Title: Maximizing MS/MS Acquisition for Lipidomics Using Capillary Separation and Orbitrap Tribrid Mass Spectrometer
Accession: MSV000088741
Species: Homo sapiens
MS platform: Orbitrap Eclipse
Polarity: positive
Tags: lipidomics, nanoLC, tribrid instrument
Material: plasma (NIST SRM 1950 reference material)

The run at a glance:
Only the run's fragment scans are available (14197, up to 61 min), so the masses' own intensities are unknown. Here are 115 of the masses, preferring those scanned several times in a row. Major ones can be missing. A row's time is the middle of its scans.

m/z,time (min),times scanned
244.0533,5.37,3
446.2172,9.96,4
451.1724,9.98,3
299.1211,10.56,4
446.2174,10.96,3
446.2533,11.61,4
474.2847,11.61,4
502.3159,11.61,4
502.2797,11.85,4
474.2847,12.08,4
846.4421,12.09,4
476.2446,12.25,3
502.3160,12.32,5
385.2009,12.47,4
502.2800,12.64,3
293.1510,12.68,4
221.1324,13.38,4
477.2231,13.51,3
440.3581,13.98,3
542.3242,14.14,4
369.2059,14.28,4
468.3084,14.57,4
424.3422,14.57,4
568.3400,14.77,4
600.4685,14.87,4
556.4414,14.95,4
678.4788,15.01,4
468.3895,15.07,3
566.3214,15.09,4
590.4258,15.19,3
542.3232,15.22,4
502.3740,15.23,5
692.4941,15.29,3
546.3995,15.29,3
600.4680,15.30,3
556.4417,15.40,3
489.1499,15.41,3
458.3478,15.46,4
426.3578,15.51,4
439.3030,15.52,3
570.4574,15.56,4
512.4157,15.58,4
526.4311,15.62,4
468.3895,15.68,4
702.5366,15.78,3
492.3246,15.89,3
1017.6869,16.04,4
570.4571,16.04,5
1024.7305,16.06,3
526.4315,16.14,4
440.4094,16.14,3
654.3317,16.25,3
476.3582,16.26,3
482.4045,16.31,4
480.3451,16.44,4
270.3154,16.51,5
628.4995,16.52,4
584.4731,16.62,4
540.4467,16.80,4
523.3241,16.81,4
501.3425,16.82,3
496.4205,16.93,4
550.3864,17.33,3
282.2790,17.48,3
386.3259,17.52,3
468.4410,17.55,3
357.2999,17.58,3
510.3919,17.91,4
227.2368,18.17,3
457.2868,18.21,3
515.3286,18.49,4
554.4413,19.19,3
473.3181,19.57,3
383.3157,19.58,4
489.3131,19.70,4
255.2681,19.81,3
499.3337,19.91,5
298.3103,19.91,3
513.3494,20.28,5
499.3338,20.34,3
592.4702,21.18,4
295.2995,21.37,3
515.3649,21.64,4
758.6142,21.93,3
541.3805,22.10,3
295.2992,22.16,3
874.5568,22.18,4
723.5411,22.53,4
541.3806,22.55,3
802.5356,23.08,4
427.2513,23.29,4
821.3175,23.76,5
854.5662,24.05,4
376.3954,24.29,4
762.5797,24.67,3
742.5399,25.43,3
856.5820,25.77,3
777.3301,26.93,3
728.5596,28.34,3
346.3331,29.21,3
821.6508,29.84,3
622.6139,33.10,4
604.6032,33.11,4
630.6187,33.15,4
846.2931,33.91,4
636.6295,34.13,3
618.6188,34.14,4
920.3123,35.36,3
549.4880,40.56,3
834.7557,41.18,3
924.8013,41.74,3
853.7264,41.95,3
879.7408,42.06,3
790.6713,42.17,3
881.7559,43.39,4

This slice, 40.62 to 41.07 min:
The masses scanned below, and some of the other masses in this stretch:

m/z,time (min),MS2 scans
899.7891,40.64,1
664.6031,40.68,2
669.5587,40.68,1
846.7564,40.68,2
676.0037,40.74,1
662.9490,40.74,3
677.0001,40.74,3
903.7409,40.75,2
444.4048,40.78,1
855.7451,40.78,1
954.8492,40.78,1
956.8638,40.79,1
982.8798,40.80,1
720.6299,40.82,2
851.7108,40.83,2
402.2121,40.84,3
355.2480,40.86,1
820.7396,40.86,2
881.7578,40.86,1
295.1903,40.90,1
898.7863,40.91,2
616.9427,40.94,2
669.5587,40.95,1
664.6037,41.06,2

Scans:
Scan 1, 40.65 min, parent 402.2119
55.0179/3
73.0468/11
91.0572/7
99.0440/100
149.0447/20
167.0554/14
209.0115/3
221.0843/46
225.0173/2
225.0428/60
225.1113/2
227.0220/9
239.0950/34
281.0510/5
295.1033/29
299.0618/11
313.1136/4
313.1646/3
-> Reads as siloxane background ion.

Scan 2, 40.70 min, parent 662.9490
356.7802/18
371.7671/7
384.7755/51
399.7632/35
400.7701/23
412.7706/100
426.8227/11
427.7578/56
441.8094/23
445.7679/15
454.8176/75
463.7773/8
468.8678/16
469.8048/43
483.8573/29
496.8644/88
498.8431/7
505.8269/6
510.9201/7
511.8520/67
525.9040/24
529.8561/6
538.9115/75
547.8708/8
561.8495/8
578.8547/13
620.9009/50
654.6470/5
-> Reads as inorganic or metal-containing ion.

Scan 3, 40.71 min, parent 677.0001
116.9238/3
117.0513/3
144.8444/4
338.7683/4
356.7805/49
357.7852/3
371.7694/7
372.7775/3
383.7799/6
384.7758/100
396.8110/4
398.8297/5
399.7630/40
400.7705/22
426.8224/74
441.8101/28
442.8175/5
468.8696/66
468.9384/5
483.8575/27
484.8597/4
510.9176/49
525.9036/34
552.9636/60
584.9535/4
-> Reads as inorganic or metal-containing ion.

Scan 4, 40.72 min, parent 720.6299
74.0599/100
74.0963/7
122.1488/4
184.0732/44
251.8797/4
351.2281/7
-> Small ions: 74.0963 C4H12N+, 74.0599 C3H8NO+.

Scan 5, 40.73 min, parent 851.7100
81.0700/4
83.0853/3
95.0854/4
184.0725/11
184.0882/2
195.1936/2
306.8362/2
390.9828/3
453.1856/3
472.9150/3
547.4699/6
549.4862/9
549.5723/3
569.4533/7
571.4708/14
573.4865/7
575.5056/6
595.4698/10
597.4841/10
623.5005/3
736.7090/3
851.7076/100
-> Small ions: 95.0854 C7H11+, 83.0853 C6H11+, 81.0700 C6H9+.

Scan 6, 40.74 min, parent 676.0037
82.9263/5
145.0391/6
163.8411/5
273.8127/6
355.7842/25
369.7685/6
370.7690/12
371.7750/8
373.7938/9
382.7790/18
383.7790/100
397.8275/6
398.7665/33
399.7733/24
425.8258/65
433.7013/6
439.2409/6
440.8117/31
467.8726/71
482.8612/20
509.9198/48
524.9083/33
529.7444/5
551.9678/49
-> Reads as inorganic or metal-containing ion.

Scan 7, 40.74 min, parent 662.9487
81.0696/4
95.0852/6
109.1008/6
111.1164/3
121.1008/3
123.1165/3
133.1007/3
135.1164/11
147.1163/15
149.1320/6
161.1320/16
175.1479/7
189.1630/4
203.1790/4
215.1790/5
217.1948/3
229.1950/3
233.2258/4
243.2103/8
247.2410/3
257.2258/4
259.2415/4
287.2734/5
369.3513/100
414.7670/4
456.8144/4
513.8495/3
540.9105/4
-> Reads as inorganic or metal-containing ion. A better scan would help confirm this.

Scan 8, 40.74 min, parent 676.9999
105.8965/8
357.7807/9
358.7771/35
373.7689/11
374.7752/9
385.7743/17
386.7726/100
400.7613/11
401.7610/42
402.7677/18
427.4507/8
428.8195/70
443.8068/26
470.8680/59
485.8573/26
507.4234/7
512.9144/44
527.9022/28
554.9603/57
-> Reads as inorganic or metal-containing ion.

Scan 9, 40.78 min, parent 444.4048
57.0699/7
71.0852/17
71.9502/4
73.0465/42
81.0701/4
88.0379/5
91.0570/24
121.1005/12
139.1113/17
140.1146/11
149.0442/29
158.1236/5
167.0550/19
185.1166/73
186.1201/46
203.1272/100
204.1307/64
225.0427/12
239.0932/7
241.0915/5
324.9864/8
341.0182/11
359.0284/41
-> Ion C26H54NO4+, likely [M+NH4]+ of C26H50O4; structure open. Much of the strong signal is not assigned to this ion.

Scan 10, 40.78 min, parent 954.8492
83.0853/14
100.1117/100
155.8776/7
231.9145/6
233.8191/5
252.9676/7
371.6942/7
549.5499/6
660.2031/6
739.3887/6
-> Best ion formula, uncertain: C61H112NO6+.
Fragment ions:
- 83.0853 = C6H11+

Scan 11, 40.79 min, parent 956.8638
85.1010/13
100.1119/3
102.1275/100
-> Best ion formula, uncertain: C61H114NO6+.
Fragment ions:
- 85.1010 = C6H13+

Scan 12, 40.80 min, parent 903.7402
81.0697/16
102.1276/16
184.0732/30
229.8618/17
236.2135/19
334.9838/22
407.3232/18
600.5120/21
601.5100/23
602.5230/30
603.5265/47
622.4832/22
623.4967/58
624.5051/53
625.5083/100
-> Ion formula C57H100NaO6+; adduct and structure open. A better scan would help confirm this.

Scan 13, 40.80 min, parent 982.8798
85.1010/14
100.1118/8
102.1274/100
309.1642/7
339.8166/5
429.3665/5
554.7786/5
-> Best ion formula, uncertain: C63H116NO6+.
Fragment ions:
- 85.1010 = C6H13+

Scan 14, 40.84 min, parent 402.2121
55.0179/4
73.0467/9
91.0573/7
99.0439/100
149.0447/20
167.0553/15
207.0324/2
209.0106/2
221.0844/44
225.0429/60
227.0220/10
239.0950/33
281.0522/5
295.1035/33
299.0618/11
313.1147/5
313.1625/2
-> Reads as siloxane background ion.

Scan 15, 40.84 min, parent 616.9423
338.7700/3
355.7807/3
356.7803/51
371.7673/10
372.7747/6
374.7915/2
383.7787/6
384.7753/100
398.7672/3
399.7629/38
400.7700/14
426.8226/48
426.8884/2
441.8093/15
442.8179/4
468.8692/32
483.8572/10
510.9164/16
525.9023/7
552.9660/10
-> Reads as inorganic or metal-containing ion.

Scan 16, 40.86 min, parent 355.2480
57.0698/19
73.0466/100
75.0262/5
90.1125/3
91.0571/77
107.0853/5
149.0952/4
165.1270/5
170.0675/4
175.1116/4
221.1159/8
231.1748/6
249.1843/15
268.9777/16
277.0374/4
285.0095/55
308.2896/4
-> Reads as siloxane background ion.

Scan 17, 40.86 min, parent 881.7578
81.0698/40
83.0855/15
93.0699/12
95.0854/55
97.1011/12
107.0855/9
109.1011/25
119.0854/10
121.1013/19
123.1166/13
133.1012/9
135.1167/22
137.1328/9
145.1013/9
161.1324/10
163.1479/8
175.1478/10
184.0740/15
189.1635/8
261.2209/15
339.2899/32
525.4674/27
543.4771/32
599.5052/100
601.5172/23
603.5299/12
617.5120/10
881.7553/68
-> Ion formula C57H101O6+; adduct and structure open.
Fragment ions:
- 881.7553 = precursor
- 617.5120 = C39H69O5+
- 601.5172 = C39H69O4+
- 543.4771 = C36H63O3+
- 261.2209 = C18H29O+
- 189.1635 = C14H21+
- 175.1478 = C13H19+
- 163.1479 = C12H19+
- 161.1324 = C12H17+
- 145.1013 = C11H13+
- 137.1328 = C10H17+
- 135.1167 = C10H15+
- 133.1012 = C10H13+
- 123.1166 = C9H15+
- 121.1013 = C9H13+
- 119.0854 = C9H11+
- 109.1011 = C8H13+
- 107.0855 = C8H11+
- 97.1011 = C7H13+
- 95.0854 = C7H11+
- 93.0699 = C7H9+
- 83.0855 = C6H11+
- 81.0698 = C6H9+

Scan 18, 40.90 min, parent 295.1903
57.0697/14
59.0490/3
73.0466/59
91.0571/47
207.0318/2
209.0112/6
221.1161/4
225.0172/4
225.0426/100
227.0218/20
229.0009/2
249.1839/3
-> Reads as siloxane background ion.

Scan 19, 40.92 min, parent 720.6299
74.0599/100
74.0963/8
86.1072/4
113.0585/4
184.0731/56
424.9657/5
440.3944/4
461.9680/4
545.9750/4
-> Small ions: 74.0963 C4H12N+, 74.0599 C3H8NO+.

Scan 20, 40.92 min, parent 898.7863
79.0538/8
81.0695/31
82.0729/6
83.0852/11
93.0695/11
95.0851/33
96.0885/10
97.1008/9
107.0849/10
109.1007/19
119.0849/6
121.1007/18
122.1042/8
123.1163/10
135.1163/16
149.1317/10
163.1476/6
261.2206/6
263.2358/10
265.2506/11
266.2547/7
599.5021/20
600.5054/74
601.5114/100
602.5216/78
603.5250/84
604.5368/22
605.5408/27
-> Ion formula C57H104NO6+; adduct and structure open. A better scan would help confirm this.

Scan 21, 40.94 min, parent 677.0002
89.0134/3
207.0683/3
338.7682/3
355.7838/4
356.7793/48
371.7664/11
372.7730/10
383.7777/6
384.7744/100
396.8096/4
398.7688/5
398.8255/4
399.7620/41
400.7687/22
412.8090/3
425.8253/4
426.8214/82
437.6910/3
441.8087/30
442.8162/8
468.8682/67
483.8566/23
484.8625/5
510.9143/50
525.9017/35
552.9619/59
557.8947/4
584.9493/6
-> Reads as inorganic or metal-containing ion.

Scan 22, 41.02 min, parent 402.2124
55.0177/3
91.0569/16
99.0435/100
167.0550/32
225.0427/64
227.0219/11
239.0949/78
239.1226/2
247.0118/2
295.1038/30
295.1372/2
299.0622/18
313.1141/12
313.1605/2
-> Reads as siloxane background ion.

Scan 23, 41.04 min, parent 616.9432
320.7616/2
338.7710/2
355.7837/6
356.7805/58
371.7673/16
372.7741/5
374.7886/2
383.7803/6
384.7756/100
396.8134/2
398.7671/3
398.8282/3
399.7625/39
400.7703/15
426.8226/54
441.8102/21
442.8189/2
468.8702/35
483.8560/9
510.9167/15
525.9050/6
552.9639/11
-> Reads as inorganic or metal-containing ion.

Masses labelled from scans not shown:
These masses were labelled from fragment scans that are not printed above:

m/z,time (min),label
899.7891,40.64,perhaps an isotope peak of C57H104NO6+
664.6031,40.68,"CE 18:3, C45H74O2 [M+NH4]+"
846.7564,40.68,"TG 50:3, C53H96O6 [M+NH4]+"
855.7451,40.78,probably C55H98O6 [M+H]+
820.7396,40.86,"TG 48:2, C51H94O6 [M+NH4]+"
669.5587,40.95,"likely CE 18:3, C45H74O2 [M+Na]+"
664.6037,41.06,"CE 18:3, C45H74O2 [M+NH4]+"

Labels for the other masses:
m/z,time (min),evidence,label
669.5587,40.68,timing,probably [M+Na]+ of the molecule that gives 664.6031 (CE 18:3)
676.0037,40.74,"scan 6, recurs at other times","probably an inorganic or metal-containing ion (perhaps background, or a peak's tail)"
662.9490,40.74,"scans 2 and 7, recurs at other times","probably an inorganic or metal-containing ion (perhaps background, or a peak's tail)"
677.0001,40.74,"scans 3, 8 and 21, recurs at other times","probably an inorganic or metal-containing ion (perhaps background, or a peak's tail)"
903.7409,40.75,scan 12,probably C57H100NaO6+
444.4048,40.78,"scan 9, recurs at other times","probably C26H50O4 [M+NH4]+ (the spectrum may be mixed) (perhaps background, or a peak's tail)"
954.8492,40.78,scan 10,tentatively C61H112NO6+
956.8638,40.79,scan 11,tentatively C61H114NO6+
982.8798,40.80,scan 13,tentatively C63H116NO6+
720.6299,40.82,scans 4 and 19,unknown
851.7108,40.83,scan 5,unknown
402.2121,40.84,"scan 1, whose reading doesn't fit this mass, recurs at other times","unknown (perhaps background, or a peak's tail)"
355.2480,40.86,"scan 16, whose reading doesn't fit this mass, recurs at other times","unknown (perhaps background, or a peak's tail)"
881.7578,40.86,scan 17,C57H101O6+
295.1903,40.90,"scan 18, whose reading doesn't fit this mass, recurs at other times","unknown (perhaps background, or a peak's tail)"
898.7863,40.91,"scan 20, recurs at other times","probably C57H104NO6+ (perhaps background, or a peak's tail)"
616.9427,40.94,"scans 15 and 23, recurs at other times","probably an inorganic or metal-containing ion (perhaps background, or a peak's tail)"

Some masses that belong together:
- At 40.68 min, 2 masses probably come from one molecule, CE 18:3 (C45H74O2): 664.6031 [M+NH4]+ and 669.5587 [M+Na]+.